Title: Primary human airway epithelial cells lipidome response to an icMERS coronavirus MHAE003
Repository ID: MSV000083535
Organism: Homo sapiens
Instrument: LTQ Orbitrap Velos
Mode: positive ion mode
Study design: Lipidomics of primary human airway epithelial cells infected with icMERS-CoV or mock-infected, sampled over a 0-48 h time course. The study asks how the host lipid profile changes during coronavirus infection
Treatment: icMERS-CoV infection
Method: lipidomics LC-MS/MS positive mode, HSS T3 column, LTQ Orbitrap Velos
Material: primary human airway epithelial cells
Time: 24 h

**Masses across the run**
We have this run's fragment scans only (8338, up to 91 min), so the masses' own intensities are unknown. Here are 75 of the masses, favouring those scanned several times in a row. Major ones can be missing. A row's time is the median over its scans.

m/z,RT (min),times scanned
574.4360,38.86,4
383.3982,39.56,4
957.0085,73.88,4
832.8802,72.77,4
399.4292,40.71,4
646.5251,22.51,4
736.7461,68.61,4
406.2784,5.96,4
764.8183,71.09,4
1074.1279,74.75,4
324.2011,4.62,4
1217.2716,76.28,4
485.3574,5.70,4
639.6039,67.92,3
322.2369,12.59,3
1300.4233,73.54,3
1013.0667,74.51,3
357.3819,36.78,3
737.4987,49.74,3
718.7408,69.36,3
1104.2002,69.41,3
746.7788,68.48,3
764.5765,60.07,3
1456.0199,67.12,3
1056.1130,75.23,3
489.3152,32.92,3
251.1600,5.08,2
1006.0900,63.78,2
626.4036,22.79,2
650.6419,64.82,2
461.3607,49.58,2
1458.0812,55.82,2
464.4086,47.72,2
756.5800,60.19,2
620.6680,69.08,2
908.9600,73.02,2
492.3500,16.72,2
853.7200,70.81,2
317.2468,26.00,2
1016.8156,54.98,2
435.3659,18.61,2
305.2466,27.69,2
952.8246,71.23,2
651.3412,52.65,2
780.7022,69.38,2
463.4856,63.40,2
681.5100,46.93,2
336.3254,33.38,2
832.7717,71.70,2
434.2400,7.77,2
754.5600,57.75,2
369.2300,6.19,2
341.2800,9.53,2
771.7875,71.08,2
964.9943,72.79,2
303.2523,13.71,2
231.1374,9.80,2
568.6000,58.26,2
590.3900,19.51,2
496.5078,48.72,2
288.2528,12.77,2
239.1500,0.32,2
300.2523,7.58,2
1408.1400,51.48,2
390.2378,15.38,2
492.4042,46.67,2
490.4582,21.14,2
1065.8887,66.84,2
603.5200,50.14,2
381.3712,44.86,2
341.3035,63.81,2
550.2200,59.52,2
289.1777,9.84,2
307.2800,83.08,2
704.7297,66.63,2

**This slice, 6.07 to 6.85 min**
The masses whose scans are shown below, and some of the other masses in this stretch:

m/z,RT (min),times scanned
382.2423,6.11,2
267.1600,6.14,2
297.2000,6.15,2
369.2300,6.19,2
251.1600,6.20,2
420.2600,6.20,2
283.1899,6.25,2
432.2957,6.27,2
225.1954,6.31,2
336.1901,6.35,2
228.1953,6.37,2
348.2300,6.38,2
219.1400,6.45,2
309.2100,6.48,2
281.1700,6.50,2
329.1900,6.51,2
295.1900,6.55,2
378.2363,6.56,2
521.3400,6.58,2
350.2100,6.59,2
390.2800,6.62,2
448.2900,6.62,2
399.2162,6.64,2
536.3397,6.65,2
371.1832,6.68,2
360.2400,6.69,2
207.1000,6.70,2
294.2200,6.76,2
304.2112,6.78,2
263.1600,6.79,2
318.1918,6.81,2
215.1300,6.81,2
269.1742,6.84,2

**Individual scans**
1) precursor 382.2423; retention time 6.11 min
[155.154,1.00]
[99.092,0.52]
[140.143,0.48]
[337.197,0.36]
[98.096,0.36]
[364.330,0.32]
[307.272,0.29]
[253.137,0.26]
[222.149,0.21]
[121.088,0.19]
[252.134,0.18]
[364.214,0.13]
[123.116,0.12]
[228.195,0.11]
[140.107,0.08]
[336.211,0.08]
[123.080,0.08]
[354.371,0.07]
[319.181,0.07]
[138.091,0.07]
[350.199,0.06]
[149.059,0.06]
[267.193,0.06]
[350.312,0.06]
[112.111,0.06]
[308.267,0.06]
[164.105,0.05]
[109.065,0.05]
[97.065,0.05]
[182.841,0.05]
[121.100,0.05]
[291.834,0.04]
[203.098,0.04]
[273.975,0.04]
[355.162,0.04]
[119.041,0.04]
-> Small ions: 155.154 C9H19N2+, 140.143 C9H18N+, 140.107 C8H14NO+, 123.116 C9H15+, 112.111 C7H14N+, 99.092 C5H11N2+, 98.096 C6H12N+.

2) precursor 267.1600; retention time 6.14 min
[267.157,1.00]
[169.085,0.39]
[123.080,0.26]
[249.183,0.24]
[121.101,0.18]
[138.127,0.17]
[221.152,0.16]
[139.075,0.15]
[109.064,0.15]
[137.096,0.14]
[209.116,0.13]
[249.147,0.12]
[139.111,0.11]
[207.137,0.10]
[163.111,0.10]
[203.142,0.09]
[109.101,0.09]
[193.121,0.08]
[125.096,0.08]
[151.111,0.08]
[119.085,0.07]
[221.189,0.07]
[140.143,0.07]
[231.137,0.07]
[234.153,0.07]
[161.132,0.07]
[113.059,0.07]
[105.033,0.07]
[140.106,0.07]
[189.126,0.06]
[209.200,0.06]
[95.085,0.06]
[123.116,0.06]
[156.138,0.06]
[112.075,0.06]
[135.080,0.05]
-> Ion C15H23O4+, likely [M+H]+ of C15H22O4; structure open.
Peaks:
95.085 = C7H11+ loss of C8H12O4
105.033 = C7H5O+ loss of C8H18O3
109.064 = C7H9O+ loss of C8H14O3
109.101 = C8H13+ loss of C7H10O4
113.059 = C6H9O2+ loss of C9H14O2
119.085 = C9H11+ loss of C6H12O4
121.101 = C9H13+ loss of C6H10O4
123.080 = C8H11O+ loss of C7H12O3
123.116 = C9H15+ loss of C6H8O4
125.096 = C8H13O+ loss of C7H10O3
135.080 = C9H11O+ loss of C6H12O3
137.096 = C9H13O+ loss of C6H10O3
139.075 = C8H11O2+ loss of C7H12O2
139.111 = C9H15O+ loss of C6H8O3
151.111 = C10H15O+ loss of C5H8O3
161.132 = C12H17+ loss of C3H6O4
163.111 = C11H15O+ loss of C4H8O3
169.085 = C9H13O3+ loss of C6H10O
189.126 = C13H17O+ loss of C2H6O3
193.121 = C12H17O2+ loss of C3H6O2
203.142 = C14H19O+ loss of CH2O2 + H2O
207.137 = C13H19O2+ loss of C2H4O2
209.116 = C12H17O3+ loss of C3H6O
221.152 = C14H21O2+ loss of CH2O2
231.137 = C15H19O2+ loss of 2 H2O
249.147 = C15H21O3+ loss of H2O
267.157 = precursor

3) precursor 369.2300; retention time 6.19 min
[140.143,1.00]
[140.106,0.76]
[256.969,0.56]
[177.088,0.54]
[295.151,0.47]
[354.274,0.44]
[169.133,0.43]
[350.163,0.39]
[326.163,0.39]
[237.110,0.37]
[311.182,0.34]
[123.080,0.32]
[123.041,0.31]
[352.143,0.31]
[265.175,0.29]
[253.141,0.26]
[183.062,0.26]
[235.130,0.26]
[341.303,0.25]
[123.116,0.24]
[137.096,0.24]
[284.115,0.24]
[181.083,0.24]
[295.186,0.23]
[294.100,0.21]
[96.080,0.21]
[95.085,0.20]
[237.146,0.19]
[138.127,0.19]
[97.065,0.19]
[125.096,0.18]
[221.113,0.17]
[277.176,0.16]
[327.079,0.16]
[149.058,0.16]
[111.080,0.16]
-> Small ions: 140.143 C9H18N+, 138.127 C9H16N+, 123.116 C9H15+, 95.085 C7H11+.

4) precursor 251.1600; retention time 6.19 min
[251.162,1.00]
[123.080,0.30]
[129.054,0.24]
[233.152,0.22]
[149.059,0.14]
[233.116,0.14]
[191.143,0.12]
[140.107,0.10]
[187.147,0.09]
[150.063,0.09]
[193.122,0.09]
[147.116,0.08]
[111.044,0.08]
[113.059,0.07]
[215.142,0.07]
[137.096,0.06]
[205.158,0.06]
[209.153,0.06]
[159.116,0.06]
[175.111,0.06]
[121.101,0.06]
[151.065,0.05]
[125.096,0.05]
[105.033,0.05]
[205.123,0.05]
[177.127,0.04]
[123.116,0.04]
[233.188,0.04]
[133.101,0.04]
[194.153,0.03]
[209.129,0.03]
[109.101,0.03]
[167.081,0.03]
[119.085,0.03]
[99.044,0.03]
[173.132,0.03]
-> Small ions: 123.116 C9H15+, 109.101 C8H13+.

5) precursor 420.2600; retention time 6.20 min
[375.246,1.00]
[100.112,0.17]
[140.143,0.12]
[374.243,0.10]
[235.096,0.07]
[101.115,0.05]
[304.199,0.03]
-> Small ions: 140.143 C9H18N+, 100.112 C6H14N+.

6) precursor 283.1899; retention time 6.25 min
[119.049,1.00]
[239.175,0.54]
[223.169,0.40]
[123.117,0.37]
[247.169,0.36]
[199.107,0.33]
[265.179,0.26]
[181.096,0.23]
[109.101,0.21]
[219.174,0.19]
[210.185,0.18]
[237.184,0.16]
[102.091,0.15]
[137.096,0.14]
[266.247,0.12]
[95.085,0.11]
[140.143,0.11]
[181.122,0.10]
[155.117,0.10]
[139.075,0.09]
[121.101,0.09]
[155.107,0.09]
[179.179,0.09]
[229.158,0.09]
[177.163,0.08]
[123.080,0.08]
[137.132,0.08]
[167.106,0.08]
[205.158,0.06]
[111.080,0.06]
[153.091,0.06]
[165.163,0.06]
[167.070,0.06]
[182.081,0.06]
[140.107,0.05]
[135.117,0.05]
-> Best ion formula, uncertain: C16H27O4+.
Peaks:
95.085 = C7H11+ loss of C9H16O4
109.101 = C8H13+ loss of C8H14O4
111.080 = C7H11O+ loss of C9H16O3
119.049 = C8H7O+
121.101 = C9H13+ loss of C7H14O4
123.080 = C8H11O+ loss of C8H16O3
123.117 = C9H15+ loss of C7H12O4
135.117 = C10H15+ loss of C6H12O4
137.096 = C9H13O+ loss of C7H14O3
137.132 = C10H17+ loss of C6H10O4
139.075 = C8H11O2+ loss of C8H16O2
153.091 = C9H13O2+ loss of C7H14O2
155.107 = C9H15O2+ loss of C7H12O2
165.163 = C12H21+ loss of C4H6O4
167.070 = C9H11O3+ loss of C7H16O
167.106 = C10H15O2+ loss of C6H12O2
177.163 = C13H21+ loss of C3H6O4
179.179 = C13H23+ loss of C3H4O4
181.122 = C11H17O2+ loss of C5H10O2
205.158 = C14H21O+ loss of C2H6O3
219.174 = C15H23O+ loss of CH2O2 + H2O
223.169 = C14H23O2+ loss of C2H4O2
229.158 = C16H21O+ loss of 3 H2O
237.184 = C15H25O2+ loss of CH2O2
247.169 = C16H23O2+ loss of 2 H2O
265.179 = C16H25O3+ loss of H2O

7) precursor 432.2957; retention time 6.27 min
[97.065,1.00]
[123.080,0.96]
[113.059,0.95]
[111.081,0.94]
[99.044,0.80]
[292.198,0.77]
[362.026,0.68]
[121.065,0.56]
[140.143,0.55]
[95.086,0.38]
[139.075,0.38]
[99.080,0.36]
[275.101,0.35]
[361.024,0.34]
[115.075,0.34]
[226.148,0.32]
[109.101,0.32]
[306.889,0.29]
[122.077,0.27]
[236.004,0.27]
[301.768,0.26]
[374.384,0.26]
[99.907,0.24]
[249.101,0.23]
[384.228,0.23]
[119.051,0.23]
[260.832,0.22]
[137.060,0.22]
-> Small ions: 140.143 C9H18N+, 121.065 C8H9O+, 109.101 C8H13+, 95.086 C7H11+. Ranked ion formulas (unconfirmed): C22H42NO7+, score 0.11.

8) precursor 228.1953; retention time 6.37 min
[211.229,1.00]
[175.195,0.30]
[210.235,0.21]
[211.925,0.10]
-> Best ion formula, uncertain: C13H26NO2+. Much of the strong signal is not assigned to this ion.

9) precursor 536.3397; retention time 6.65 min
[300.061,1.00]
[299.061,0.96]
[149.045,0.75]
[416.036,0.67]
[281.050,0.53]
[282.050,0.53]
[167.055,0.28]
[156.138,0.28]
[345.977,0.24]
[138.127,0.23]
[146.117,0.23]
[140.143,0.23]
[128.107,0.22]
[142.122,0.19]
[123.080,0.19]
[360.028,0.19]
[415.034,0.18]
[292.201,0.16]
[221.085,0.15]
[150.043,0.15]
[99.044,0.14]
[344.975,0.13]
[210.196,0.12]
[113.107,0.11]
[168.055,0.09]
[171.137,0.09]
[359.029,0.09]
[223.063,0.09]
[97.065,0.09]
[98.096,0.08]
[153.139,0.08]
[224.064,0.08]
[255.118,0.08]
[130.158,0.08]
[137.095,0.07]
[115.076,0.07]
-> Small ions: 153.139 C9H17N2+, 140.143 C9H18N+, 138.127 C9H16N+, 130.158 C8H20N+, 115.076 C6H11O2+, 113.107 C6H13N2+, 98.096 C6H12N+.

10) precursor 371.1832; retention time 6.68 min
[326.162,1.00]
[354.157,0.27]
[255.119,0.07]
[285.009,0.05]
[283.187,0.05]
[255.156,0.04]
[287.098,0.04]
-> Neutral losses: NH3 to 354.157, CH3NO to 326.162.

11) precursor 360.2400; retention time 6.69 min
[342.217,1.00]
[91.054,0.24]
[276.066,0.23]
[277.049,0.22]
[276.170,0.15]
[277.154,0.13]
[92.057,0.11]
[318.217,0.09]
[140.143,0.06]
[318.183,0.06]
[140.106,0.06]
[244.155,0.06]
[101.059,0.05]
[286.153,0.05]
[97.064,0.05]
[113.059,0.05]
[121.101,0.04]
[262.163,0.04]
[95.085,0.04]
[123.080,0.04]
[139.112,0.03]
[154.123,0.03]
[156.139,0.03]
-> Small ions: 140.143 C9H18N+, 91.054 C7H7+. Often a marker: 91.054 (benzyl or tropylium); isomers are possible.

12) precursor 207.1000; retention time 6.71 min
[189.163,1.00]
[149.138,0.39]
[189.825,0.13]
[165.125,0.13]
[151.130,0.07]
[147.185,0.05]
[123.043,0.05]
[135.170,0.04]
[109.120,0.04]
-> Ion formula C12H15O3+; adduct and structure open. A better scan would help confirm this. Much of the strong signal is not assigned to this ion.

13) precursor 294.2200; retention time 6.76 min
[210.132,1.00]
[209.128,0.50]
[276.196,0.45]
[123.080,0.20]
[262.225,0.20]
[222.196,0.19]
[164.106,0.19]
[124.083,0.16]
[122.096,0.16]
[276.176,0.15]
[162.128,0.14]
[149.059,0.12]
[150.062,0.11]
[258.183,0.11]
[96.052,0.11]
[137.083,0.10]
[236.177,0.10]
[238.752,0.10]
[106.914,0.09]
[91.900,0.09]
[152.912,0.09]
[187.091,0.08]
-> Small ions: 162.128 C11H16N+, 122.096 C8H12N+.

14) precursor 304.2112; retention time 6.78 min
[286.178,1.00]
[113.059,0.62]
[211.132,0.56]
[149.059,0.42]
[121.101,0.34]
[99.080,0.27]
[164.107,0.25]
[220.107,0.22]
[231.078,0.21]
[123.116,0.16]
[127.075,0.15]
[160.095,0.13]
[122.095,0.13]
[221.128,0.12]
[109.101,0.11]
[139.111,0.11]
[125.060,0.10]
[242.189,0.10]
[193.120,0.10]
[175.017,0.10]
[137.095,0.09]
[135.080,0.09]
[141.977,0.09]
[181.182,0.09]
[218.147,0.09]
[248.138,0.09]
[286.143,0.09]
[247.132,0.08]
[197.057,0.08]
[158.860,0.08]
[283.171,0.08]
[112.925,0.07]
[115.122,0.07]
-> Small ions: 123.116 C9H15+, 115.122 C6H15N2+, 109.101 C8H13+. Ranked ion formulas (unconfirmed): C15H30NO5+, score 0.50.

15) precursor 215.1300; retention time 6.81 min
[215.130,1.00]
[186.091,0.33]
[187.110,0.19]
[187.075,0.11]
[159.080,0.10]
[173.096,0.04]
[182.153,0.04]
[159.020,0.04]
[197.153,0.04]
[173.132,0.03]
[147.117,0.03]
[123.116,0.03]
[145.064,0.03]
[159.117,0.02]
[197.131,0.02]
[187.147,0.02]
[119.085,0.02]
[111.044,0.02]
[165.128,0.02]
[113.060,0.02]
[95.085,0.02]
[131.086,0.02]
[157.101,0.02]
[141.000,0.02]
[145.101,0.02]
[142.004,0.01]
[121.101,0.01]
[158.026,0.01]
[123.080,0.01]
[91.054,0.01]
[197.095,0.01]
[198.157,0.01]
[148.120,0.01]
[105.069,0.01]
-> Small ions: 173.132 C13H17+, 165.128 C11H17O+, 159.117 C12H15+, 157.101 C12H13+, 147.117 C11H15+, 123.116 C9H15+, 95.085 C7H11+.

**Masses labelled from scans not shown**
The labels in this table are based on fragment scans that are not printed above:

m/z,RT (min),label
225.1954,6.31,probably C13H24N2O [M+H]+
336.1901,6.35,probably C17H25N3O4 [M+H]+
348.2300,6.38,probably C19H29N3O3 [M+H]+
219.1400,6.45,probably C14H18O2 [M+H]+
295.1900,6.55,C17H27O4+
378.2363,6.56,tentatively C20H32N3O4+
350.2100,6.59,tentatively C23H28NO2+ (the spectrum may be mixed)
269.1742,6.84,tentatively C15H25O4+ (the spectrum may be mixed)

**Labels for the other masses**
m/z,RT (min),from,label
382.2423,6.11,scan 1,unlabelled
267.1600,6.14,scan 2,probably C15H22O4 [M+H]+
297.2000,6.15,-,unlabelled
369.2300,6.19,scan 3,unlabelled
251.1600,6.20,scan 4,unlabelled
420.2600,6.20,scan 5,unlabelled
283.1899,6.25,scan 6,tentatively C16H27O4+
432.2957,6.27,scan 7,unlabelled
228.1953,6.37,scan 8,tentatively C13H26NO2+ (the spectrum may be mixed)
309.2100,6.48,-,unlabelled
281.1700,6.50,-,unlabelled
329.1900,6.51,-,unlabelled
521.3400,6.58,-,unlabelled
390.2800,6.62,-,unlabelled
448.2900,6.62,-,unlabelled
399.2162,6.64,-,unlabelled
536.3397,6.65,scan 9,unlabelled
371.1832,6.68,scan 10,unlabelled
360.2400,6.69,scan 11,unlabelled
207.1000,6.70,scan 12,probably C12H15O3+ (the spectrum may be mixed)
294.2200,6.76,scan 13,unlabelled
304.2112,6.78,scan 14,unlabelled
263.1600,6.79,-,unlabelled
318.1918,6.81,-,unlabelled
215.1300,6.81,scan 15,unlabelled